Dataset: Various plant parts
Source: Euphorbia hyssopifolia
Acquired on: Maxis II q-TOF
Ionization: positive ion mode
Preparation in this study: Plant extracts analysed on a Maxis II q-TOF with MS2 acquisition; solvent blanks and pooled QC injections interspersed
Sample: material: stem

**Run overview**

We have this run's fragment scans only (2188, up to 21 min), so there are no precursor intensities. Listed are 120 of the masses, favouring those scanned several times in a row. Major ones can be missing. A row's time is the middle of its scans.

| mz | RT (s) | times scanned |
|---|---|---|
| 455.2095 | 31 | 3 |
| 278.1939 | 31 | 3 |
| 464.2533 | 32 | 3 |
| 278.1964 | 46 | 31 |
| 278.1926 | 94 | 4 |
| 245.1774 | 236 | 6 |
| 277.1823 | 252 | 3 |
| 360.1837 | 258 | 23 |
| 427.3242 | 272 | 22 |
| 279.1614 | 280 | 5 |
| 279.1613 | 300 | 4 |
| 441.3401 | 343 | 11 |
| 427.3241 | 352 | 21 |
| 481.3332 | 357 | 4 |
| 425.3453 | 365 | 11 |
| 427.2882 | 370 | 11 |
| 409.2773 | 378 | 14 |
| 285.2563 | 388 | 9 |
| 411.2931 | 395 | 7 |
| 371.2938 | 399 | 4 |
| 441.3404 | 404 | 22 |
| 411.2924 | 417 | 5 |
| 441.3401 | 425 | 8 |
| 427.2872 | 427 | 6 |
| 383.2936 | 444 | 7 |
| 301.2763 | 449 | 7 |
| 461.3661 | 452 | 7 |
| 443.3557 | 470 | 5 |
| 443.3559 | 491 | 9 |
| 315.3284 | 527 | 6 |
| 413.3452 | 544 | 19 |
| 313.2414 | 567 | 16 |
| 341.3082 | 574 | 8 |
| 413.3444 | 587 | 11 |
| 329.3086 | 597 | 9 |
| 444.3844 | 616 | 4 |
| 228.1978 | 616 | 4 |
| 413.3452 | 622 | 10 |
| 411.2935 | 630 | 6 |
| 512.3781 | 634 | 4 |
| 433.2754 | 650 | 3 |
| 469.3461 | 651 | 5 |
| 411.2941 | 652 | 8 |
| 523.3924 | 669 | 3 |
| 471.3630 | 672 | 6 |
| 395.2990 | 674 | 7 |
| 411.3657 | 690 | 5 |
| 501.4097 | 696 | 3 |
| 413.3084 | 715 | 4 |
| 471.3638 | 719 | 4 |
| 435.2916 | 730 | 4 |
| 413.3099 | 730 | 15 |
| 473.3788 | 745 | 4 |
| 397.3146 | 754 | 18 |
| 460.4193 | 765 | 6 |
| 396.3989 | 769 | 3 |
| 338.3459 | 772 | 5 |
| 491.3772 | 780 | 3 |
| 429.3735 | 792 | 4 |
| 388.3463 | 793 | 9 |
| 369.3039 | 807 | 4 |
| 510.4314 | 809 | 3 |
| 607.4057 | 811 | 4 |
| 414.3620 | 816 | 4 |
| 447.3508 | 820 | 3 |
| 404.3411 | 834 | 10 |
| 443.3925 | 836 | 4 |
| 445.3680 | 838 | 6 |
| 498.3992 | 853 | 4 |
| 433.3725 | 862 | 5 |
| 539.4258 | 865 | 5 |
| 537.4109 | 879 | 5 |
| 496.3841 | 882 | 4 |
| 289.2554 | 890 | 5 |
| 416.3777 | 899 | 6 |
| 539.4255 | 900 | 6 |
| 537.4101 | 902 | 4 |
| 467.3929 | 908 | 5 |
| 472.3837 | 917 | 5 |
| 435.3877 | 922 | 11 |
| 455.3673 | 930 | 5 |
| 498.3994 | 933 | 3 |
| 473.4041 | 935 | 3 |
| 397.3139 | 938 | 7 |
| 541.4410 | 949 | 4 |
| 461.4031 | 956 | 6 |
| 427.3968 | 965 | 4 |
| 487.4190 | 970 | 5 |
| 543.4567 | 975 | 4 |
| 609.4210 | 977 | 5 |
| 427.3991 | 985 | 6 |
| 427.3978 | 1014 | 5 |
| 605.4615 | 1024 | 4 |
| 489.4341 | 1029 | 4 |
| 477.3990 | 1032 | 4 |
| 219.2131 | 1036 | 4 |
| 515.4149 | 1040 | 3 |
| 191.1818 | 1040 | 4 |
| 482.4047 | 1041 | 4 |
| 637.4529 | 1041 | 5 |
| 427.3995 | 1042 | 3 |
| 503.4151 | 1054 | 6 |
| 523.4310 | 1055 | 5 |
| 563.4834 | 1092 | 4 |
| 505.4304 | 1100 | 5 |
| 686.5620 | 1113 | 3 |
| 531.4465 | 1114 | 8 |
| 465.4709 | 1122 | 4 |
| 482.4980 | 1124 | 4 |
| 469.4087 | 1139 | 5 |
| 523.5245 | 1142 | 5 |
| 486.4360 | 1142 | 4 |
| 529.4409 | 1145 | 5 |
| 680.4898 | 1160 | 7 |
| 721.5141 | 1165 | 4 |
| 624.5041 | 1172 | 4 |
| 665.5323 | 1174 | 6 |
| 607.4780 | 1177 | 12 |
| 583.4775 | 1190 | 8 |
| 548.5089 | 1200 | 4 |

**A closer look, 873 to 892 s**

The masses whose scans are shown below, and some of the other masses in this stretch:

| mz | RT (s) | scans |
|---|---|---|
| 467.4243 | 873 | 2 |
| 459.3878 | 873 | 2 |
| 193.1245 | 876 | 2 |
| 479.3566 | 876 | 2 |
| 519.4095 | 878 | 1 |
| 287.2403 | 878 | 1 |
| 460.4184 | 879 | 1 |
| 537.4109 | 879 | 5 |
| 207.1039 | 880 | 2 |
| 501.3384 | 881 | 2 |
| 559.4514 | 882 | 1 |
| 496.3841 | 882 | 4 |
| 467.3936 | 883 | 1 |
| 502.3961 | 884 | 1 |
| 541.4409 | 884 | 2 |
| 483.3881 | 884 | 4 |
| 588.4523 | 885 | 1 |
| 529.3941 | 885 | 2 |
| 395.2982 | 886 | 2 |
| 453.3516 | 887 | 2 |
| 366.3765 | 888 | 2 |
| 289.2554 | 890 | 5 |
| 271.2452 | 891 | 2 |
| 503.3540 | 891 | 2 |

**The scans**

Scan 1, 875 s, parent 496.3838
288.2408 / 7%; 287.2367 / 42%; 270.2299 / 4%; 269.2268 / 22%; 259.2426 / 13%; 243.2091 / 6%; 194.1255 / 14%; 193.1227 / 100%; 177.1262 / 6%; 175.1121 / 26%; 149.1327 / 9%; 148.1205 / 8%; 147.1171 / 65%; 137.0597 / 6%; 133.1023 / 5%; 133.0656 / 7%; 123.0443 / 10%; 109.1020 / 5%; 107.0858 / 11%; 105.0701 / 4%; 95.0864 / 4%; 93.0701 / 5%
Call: Likely formula C32H46O3 ([M+NH4]+, ion C32H50NO3+). (p = 0.79).
Annotated peaks:
93.0701 = C7H9+
107.0858 = C8H11+
109.1020 = C8H13+
123.0443 = C7H7O2+
133.0656 = C9H9O+
133.1023 = C10H13+
137.0597 = C8H9O2+
175.1121 = C12H15O+
177.1262 = C12H17O+
193.1227 = C12H17O2+
243.2091 = C18H27+
259.2426 = C19H31+
269.2268 = C20H29+
287.2367 = C20H31O+

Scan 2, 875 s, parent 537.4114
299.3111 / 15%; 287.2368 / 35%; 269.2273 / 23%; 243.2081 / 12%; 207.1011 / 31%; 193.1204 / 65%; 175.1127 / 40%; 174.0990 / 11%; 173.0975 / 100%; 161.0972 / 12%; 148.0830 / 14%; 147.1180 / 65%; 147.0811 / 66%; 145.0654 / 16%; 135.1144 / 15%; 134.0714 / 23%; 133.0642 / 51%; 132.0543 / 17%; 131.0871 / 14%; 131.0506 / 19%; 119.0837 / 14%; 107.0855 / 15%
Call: Ion formula probably C34H53N2O3+. Another ion of the same compound would help confirm this. (p = 0.66).
Annotated peaks:
107.0855 = C8H11+
119.0837 = C9H11+
131.0506 = C9H7O+
131.0871 = C10H11+
133.0642 = C9H9O+
135.1144 = C5H15N2O2+
145.0654 = C10H9O+
147.0811 = C10H11O+
161.0972 = C11H13O+
173.0975 = C12H13O+
175.1127 = C12H15O+
193.1204 = C12H17O2+
207.1011 = C12H15O3+
269.2273 = C20H29+
287.2368 = C20H31O+

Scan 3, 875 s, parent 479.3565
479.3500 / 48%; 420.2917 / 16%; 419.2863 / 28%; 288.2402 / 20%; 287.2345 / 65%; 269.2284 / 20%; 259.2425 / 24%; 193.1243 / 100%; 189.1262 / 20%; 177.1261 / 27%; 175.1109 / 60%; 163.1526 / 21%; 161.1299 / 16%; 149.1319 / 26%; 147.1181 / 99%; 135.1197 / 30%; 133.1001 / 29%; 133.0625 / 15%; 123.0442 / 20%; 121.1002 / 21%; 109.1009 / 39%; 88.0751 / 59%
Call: Ion formula probably C32H47O3+. A better scan would help confirm this. (p = 0.68).
Annotated peaks:
109.1009 = C8H13+
123.0442 = C7H7O2+
133.1001 = C10H13+
175.1109 = C12H15O+
177.1261 = C12H17O+
189.1262 = C13H17O+
193.1243 = C12H17O2+
259.2425 = C19H31+
269.2284 = C20H29+
287.2345 = C20H31O+
479.3500 = C32H47O3+ precursor

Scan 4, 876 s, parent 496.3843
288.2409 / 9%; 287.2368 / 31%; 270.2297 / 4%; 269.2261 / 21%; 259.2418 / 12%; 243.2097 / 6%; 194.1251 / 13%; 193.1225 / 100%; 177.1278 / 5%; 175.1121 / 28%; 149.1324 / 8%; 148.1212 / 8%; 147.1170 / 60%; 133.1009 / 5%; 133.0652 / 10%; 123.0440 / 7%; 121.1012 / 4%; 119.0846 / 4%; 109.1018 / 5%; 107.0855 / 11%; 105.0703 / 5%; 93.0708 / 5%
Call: Likely formula C32H46O3 ([M+NH4]+, ion C32H50NO3+). (p = 0.79).
Annotated peaks:
93.0708 = C7H9+
105.0703 = C8H9+
107.0855 = C8H11+
109.1018 = C8H13+
123.0440 = C7H7O2+
133.0652 = C9H9O+
133.1009 = C10H13+
175.1121 = C12H15O+
177.1278 = C12H17O+
193.1225 = C12H17O2+
243.2097 = C18H27+
259.2418 = C19H31+
269.2261 = C20H29+
287.2368 = C20H31O+

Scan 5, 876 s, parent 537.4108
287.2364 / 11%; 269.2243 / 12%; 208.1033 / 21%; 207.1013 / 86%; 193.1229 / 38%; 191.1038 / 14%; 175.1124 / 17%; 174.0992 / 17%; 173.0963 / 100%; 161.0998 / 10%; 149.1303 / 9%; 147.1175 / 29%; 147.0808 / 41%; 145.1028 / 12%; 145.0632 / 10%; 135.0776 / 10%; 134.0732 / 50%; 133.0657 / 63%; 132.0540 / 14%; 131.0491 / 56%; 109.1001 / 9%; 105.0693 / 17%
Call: Ion formula probably C34H53N2O3+. Another ion of the same compound would help confirm this. (p = 0.67).
Annotated peaks:
105.0693 = C8H9+
109.1001 = C8H13+
131.0491 = C9H7O+
133.0657 = C9H9O+
145.0632 = C10H9O+
145.1028 = C11H13+
147.0808 = C10H11O+
173.0963 = C12H13O+
175.1124 = C12H15O+
193.1229 = C12H17O2+
207.1013 = C12H15O3+

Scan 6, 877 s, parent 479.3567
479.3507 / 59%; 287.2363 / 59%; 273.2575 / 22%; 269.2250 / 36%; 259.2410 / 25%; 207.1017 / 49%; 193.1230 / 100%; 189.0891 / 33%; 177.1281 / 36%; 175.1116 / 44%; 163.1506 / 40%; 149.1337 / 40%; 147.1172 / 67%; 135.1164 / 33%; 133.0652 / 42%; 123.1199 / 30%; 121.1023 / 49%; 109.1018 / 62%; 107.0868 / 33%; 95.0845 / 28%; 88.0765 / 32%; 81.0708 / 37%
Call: Ion formula probably C32H47O3+. A better scan would help confirm this. (p = 0.73).
Annotated peaks:
81.0708 = C6H9+
95.0845 = C7H11+
107.0868 = C8H11+
109.1018 = C8H13+
133.0652 = C9H9O+
135.1164 = C10H15+
175.1116 = C12H15O+
177.1281 = C12H17O+
189.0891 = C12H13O2+
193.1230 = C12H17O2+
207.1017 = C12H15O3+
259.2410 = C19H31+
269.2250 = C20H29+
273.2575 = C20H33+
287.2363 = C20H31O+
479.3507 = C32H47O3+ precursor

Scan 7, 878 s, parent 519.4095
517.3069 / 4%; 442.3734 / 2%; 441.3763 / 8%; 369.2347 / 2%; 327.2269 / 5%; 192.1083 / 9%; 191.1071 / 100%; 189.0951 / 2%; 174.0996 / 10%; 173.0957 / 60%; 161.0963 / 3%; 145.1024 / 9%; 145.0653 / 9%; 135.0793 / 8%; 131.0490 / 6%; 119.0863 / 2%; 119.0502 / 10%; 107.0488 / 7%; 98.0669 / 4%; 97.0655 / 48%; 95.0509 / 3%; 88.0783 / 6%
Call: Ion formula probably C32H55O5+. (p = 0.62).
Annotated peaks:
97.0655 = C6H9O+
107.0488 = C7H7O+
119.0502 = C8H7O+
131.0490 = C9H7O+
135.0793 = C9H11O+
145.0653 = C10H9O+
145.1024 = C11H13+
173.0957 = C12H13O+
191.1071 = C12H15O2+
441.3763 = C30H49O2+ (C2H6O3 lost)

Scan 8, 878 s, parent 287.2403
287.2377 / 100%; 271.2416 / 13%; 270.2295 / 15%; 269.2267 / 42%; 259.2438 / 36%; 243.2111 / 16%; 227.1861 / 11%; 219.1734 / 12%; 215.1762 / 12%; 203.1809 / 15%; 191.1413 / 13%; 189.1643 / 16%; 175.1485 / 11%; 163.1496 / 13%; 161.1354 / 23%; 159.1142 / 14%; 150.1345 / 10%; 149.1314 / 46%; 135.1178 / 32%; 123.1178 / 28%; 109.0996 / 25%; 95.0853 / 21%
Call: Precursor loses CO to 259.2438. Small ions: 163.1496 C12H19+, 135.1178 C10H15+. Candidate ion formulas, none certain: C17H35OS+ 0.11. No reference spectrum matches.

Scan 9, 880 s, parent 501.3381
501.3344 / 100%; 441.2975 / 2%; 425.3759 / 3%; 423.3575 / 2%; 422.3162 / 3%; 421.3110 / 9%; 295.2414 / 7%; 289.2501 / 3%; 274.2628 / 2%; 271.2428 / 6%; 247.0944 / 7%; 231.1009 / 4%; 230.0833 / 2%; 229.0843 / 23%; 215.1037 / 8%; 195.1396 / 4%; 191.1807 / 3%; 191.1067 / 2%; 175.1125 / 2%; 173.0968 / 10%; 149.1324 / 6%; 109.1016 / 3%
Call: Elutes with scan 1, and together they fit one molecule, C32H46O3, as [M+NH4]+ there and [M+Na]+ here. So this ion is probably C32H46NaO3+.
Annotated peaks:
109.1016 = C8H13+
173.0968 = C12H13O+
175.1125 = C12H15O+
191.1067 = C12H15O2+
191.1807 = C14H23+
195.1396 = C12H19O2+
215.1037 = C12H16NaO2+
501.3344 = C32H46NaO3+ precursor

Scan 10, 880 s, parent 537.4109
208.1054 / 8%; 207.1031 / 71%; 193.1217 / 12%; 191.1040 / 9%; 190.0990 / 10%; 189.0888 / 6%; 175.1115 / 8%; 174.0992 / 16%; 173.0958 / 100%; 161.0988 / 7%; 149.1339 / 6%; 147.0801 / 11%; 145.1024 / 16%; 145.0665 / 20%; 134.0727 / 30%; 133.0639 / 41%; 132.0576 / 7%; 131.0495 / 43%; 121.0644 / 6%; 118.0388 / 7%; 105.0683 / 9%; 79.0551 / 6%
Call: Small ions: 79.0551 C6H7+. No formula scored well. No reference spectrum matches.

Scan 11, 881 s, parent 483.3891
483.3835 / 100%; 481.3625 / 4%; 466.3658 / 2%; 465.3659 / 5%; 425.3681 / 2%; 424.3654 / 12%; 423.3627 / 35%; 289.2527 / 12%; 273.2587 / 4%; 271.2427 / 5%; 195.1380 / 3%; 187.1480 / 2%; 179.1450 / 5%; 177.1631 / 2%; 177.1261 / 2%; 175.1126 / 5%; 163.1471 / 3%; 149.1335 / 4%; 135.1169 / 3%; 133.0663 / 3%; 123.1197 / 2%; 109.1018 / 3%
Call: Likely formula C32H50O3 ([M+H]+, ion C32H51O3+). (p = 0.83).
Annotated peaks:
109.1018 = C8H13+
133.0663 = C9H9O+
135.1169 = C10H15+
163.1471 = C12H19+
175.1126 = C12H15O+
177.1261 = C12H17O+
177.1631 = C13H21+
179.1450 = C12H19O+
187.1480 = C14H19+
195.1380 = C12H19O2+
271.2427 = C20H31+
273.2587 = C20H33+
289.2527 = C20H33O+
423.3627 = C30H47O+ (C2H4O2 lost)
483.3835 = C32H51O3+ precursor

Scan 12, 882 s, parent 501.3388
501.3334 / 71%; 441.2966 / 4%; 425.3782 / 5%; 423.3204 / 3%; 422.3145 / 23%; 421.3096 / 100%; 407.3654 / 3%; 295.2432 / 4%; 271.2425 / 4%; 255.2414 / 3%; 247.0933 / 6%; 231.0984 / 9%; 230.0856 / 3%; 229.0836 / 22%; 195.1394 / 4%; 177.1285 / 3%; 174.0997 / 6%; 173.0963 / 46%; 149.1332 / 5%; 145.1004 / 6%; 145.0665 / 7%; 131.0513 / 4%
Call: Comes out with scan 1, and the two masses fit one molecule, C32H46O3, as [M+NH4]+ there and [M+Na]+ here. From this scan alone: Candidate ion formulas, none certain: C26H49N2O5S+ 0.10. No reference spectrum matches.

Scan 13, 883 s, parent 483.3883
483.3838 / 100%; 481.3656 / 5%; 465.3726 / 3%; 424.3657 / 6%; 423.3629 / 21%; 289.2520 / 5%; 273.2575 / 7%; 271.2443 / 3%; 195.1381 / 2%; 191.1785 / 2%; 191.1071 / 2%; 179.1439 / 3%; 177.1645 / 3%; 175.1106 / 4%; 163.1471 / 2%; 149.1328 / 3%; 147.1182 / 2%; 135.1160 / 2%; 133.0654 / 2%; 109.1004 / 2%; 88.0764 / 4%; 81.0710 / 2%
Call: Likely formula C32H50O3 ([M+H]+, ion C32H51O3+). (p = 0.84).
Annotated peaks:
81.0710 = C6H9+
109.1004 = C8H13+
133.0654 = C9H9O+
135.1160 = C10H15+
163.1471 = C12H19+
175.1106 = C12H15O+
177.1645 = C13H21+
179.1439 = C12H19O+
191.1071 = C12H15O2+
191.1785 = C14H23+
195.1381 = C12H19O2+
271.2443 = C20H31+
273.2575 = C20H33+
289.2520 = C20H33O+
423.3629 = C30H47O+ (C2H4O2 lost)
465.3726 = C32H49O2+ (H2O lost)
483.3838 = C32H51O3+ precursor

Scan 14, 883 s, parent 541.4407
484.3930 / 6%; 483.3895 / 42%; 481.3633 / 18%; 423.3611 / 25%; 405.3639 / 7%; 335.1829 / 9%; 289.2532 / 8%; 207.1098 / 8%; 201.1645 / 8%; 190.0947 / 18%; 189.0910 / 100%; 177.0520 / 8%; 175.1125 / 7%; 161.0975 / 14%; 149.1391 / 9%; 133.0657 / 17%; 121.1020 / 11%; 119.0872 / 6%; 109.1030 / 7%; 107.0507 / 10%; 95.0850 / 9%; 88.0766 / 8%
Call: Small ions: 109.1030 C8H13+, 88.0766 C4H10NO+. No formula scored well. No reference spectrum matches.

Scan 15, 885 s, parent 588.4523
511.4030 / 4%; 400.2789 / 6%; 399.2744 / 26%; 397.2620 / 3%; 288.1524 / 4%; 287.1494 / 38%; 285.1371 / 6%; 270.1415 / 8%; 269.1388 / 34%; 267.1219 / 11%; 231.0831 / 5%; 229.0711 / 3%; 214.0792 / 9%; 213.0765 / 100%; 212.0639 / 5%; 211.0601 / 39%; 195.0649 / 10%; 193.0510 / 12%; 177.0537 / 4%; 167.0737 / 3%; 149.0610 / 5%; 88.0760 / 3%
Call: Likely formula C32H58O8 ([M+NH4]+, ion C32H62NO8+). (p = 0.77).
Ranked candidates for C32H58O8 [M+NH4]+:
tris(2-ethylhexyl) 2-acetyloxypropane-1,2,3-tricarboxylate, CCCCC(CC)COC(=O)CC(CC(=O)OCC(CC)CCCC)(OC(C)=O)C(=O)OCC(CC)CCCC (29%)
other (71%)
Annotated peaks:
149.0610 = C9H9O2+
177.0537 = C10H9O3+
193.0510 = C10H9O4+
195.0649 = C10H11O4+
211.0601 = C10H11O5+
213.0765 = C10H13O5+
267.1219 = C14H19O5+
269.1388 = C14H21O5+
287.1494 = C14H23O6+
399.2744 = C22H39O6+

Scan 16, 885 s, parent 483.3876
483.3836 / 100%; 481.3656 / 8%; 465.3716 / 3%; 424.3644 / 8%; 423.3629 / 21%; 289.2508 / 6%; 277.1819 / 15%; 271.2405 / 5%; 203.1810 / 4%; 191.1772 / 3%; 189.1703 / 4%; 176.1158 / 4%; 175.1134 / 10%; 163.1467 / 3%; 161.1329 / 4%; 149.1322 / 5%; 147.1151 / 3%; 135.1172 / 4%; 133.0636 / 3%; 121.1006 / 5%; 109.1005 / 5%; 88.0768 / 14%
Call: Likely formula C32H50O3 ([M+H]+, ion C32H51O3+). A better scan would help confirm this. (p = 0.79).
Annotated peaks:
109.1005 = C8H13+
133.0636 = C9H9O+
135.1172 = C10H15+
161.1329 = C12H17+
163.1467 = C12H19+
175.1134 = C12H15O+
191.1772 = C14H23+
203.1810 = C15H23+
271.2405 = C20H31+
277.1819 = C17H25O3+
289.2508 = C20H33O+
423.3629 = C30H47O+ (C2H4O2 lost)
465.3716 = C32H49O2+ (H2O lost)
483.3836 = C32H51O3+ precursor

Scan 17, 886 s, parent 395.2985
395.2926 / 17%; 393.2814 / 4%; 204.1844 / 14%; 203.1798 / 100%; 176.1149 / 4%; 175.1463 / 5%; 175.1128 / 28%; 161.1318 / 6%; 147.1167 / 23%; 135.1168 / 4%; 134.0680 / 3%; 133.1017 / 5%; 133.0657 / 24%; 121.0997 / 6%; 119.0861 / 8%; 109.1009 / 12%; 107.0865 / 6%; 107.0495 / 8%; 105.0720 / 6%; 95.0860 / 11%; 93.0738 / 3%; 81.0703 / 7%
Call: Ion formula probably C27H39O2+. (p = 0.53).
Annotated peaks:
81.0703 = C6H9+
95.0860 = C7H11+
107.0495 = C7H7O+
107.0865 = C8H11+
109.1009 = C8H13+
119.0861 = C9H11+
133.0657 = C9H9O+
133.1017 = C10H13+
135.1168 = C10H15+
161.1318 = C12H17+
175.1128 = C12H15O+
175.1463 = C13H19+
203.1798 = C15H23+
395.2926 = C27H39O2+ precursor

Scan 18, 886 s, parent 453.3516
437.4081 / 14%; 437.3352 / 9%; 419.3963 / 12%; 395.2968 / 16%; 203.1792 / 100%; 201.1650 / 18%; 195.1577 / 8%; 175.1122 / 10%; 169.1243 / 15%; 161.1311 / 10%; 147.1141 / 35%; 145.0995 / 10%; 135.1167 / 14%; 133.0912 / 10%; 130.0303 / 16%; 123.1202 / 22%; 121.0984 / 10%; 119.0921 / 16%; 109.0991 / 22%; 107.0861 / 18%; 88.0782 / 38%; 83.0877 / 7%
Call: Small ions: 169.1243 C10H17O2+, 107.0861 C8H11+. No formula scored well. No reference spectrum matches.

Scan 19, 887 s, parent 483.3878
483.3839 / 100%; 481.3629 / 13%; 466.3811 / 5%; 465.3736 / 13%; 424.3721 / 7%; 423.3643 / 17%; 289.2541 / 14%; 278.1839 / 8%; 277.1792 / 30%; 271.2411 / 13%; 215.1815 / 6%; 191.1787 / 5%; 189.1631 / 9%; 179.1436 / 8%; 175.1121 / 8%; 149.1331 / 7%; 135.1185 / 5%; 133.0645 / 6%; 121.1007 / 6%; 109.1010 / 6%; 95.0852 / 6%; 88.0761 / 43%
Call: Likely formula C32H50O3 ([M+H]+, ion C32H51O3+). A better scan would help confirm this. (p = 0.79).
Annotated peaks:
95.0852 = C7H11+
109.1010 = C8H13+
133.0645 = C9H9O+
135.1185 = C10H15+
175.1121 = C12H15O+
179.1436 = C12H19O+
189.1631 = C14H21+
191.1787 = C14H23+
215.1815 = C16H23+
271.2411 = C20H31+
277.1792 = C17H25O3+
289.2541 = C20H33O+
423.3643 = C30H47O+ (C2H4O2 lost)
465.3736 = C32H49O2+ (H2O lost)
483.3839 = C32H51O3+ precursor

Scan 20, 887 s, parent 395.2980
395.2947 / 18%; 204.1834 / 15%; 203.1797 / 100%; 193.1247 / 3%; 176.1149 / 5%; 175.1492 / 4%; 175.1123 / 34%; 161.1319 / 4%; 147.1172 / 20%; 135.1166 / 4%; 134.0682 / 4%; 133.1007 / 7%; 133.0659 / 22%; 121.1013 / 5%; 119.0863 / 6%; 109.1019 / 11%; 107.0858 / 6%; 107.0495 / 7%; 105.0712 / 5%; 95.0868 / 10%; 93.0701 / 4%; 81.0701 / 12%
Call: Ion formula probably C27H39O2+. (p = 0.53).
Annotated peaks:
81.0701 = C6H9+
93.0701 = C7H9+
95.0868 = C7H11+
105.0712 = C8H9+
107.0495 = C7H7O+
107.0858 = C8H11+
109.1019 = C8H13+
119.0863 = C9H11+
133.0659 = C9H9O+
133.1007 = C10H13+
135.1166 = C10H15+
161.1319 = C12H17+
175.1123 = C12H15O+
175.1492 = C13H19+
203.1797 = C15H23+
395.2947 = C27H39O2+ precursor

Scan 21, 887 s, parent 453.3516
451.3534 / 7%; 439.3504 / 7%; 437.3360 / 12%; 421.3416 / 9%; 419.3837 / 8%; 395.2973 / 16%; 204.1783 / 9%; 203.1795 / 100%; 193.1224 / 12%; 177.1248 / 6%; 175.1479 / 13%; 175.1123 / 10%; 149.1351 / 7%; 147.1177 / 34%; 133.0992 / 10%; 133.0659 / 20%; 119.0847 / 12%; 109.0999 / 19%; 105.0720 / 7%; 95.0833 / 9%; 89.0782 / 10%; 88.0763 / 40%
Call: Ion formula probably C29H45N2O2+. Another ion of the same compound would help confirm this. (p = 0.61).
Annotated peaks:
88.0763 = C4H10NO+
109.0999 = C8H13+
119.0847 = C9H11+
133.0659 = C9H9O+
175.1123 = C12H15O+
175.1479 = C13H19+
193.1224 = C12H17O2+
203.1795 = C15H23+
395.2973 = C27H39O2+ (C2H6N2 lost)

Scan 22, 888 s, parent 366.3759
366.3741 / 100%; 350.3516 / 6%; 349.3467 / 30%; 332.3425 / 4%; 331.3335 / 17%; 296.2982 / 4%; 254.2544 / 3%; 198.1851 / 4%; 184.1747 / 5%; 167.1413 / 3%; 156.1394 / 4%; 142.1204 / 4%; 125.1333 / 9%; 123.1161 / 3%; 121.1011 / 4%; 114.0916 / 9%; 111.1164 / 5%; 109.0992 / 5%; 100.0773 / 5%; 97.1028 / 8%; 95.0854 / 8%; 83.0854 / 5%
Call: Likely the lipid FA 24:1 amide (C24H47NO, [M+H]+). (p = 0.75).
Annotated peaks:
83.0854 = C6H11+
95.0854 = C7H11+
97.1028 = C7H13+
100.0773 = C5H10NO+
111.1164 = C8H15+
114.0916 = C6H12NO+
125.1333 = C9H17+
156.1394 = C9H18NO+
167.1413 = C11H19O+
198.1851 = C12H24NO+
296.2982 = C19H38NO+ (C5H10 lost)
331.3335 = C24H43+ (H2O + NH3 lost)
349.3467 = C24H45O+ (NH3 lost)
366.3741 = C24H48NO+ precursor

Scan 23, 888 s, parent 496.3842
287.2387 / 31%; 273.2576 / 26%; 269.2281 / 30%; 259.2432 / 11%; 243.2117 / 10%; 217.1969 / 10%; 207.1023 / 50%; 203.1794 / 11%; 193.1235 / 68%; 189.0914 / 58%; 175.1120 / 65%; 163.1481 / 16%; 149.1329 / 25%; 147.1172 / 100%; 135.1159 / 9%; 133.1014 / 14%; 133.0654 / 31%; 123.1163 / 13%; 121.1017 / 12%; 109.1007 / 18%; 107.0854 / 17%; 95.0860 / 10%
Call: Likely formula C32H46O3 ([M+NH4]+, ion C32H50NO3+). (p = 0.77).
Annotated peaks:
95.0860 = C7H11+
107.0854 = C8H11+
109.1007 = C8H13+
133.0654 = C9H9O+
133.1014 = C10H13+
135.1159 = C10H15+
163.1481 = C12H19+
175.1120 = C12H15O+
189.0914 = C12H13O2+
193.1235 = C12H17O2+
203.1794 = C15H23+
207.1023 = C12H15O3+
217.1969 = C16H25+
243.2117 = C18H27+
259.2432 = C19H31+
269.2281 = C20H29+
273.2576 = C20H33+
287.2387 = C20H31O+

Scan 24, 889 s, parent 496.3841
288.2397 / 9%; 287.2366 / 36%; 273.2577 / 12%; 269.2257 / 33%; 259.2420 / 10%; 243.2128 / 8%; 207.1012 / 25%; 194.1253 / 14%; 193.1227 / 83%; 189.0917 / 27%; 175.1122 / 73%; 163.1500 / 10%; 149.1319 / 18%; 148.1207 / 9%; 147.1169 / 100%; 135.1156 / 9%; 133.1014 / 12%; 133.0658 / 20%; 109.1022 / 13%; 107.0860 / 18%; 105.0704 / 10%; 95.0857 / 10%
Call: Likely formula C32H46O3 ([M+NH4]+, ion C32H50NO3+). (p = 0.79).
Annotated peaks:
95.0857 = C7H11+
105.0704 = C8H9+
107.0860 = C8H11+
109.1022 = C8H13+
133.0658 = C9H9O+
133.1014 = C10H13+
135.1156 = C10H15+
163.1500 = C12H19+
175.1122 = C12H15O+
189.0917 = C12H13O2+
193.1227 = C12H17O2+
207.1012 = C12H15O3+
243.2128 = C18H27+
259.2420 = C19H31+
269.2257 = C20H29+
273.2577 = C20H33+
287.2366 = C20H31O+

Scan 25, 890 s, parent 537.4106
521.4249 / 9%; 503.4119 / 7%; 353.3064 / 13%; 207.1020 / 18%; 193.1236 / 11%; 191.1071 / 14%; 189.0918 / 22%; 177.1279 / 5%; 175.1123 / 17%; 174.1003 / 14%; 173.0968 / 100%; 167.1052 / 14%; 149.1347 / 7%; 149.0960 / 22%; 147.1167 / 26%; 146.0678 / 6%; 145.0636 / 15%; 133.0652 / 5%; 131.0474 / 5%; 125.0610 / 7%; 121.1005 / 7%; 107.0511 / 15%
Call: Ion formula probably C34H53N2O3+. Another ion of the same compound would help confirm this. (p = 0.61).
Annotated peaks:
125.0610 = C7H9O2+
131.0474 = C9H7O+
133.0652 = C9H9O+
145.0636 = C10H9O+
149.0960 = C10H13O+
167.1052 = C10H15O2+
173.0968 = C12H13O+
175.1123 = C12H15O+
177.1279 = C12H17O+
189.0918 = C12H13O2+
191.1071 = C12H15O2+
193.1236 = C12H17O2+
207.1020 = C12H15O3+
353.3064 = C22H41O3+

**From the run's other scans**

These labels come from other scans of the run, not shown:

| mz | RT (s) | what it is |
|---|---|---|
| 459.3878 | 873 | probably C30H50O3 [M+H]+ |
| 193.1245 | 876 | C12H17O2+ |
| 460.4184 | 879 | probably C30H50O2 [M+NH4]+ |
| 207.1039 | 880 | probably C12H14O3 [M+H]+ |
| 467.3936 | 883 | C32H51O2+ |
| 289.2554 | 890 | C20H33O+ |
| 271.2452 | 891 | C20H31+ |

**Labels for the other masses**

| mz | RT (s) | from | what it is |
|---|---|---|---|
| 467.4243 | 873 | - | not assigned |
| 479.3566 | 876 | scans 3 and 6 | tentatively C32H47O3+ |
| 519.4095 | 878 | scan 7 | tentatively C32H55O5+ |
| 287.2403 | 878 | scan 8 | not assigned |
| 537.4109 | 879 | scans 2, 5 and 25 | tentatively C34H53N2O3+ |
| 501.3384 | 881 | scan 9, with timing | probably [M+Na]+ of the molecule that gives 496.3841 (C32H46O3) |
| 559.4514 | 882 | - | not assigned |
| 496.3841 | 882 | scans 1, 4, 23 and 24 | probably C32H46O3 [M+NH4]+ |
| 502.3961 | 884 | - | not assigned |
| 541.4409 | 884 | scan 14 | not assigned |
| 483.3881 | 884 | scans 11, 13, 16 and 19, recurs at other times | probably C32H50O3 [M+H]+ (perhaps background, or a peak's tail) |
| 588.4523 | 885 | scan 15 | probably C32H58O8 [M+NH4]+ |
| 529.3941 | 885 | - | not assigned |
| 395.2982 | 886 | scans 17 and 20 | tentatively C27H39O2+ |
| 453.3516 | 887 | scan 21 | tentatively C29H45N2O2+ |
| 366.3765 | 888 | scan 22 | likely FA 24:1 amide, C24H47NO [M+H]+, usually a lab contaminant |
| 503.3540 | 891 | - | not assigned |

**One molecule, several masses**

- At 882 s, 2 masses probably come from one molecule, C32H46O3: 496.3841 [M+NH4]+ and 501.3384 [M+Na]+.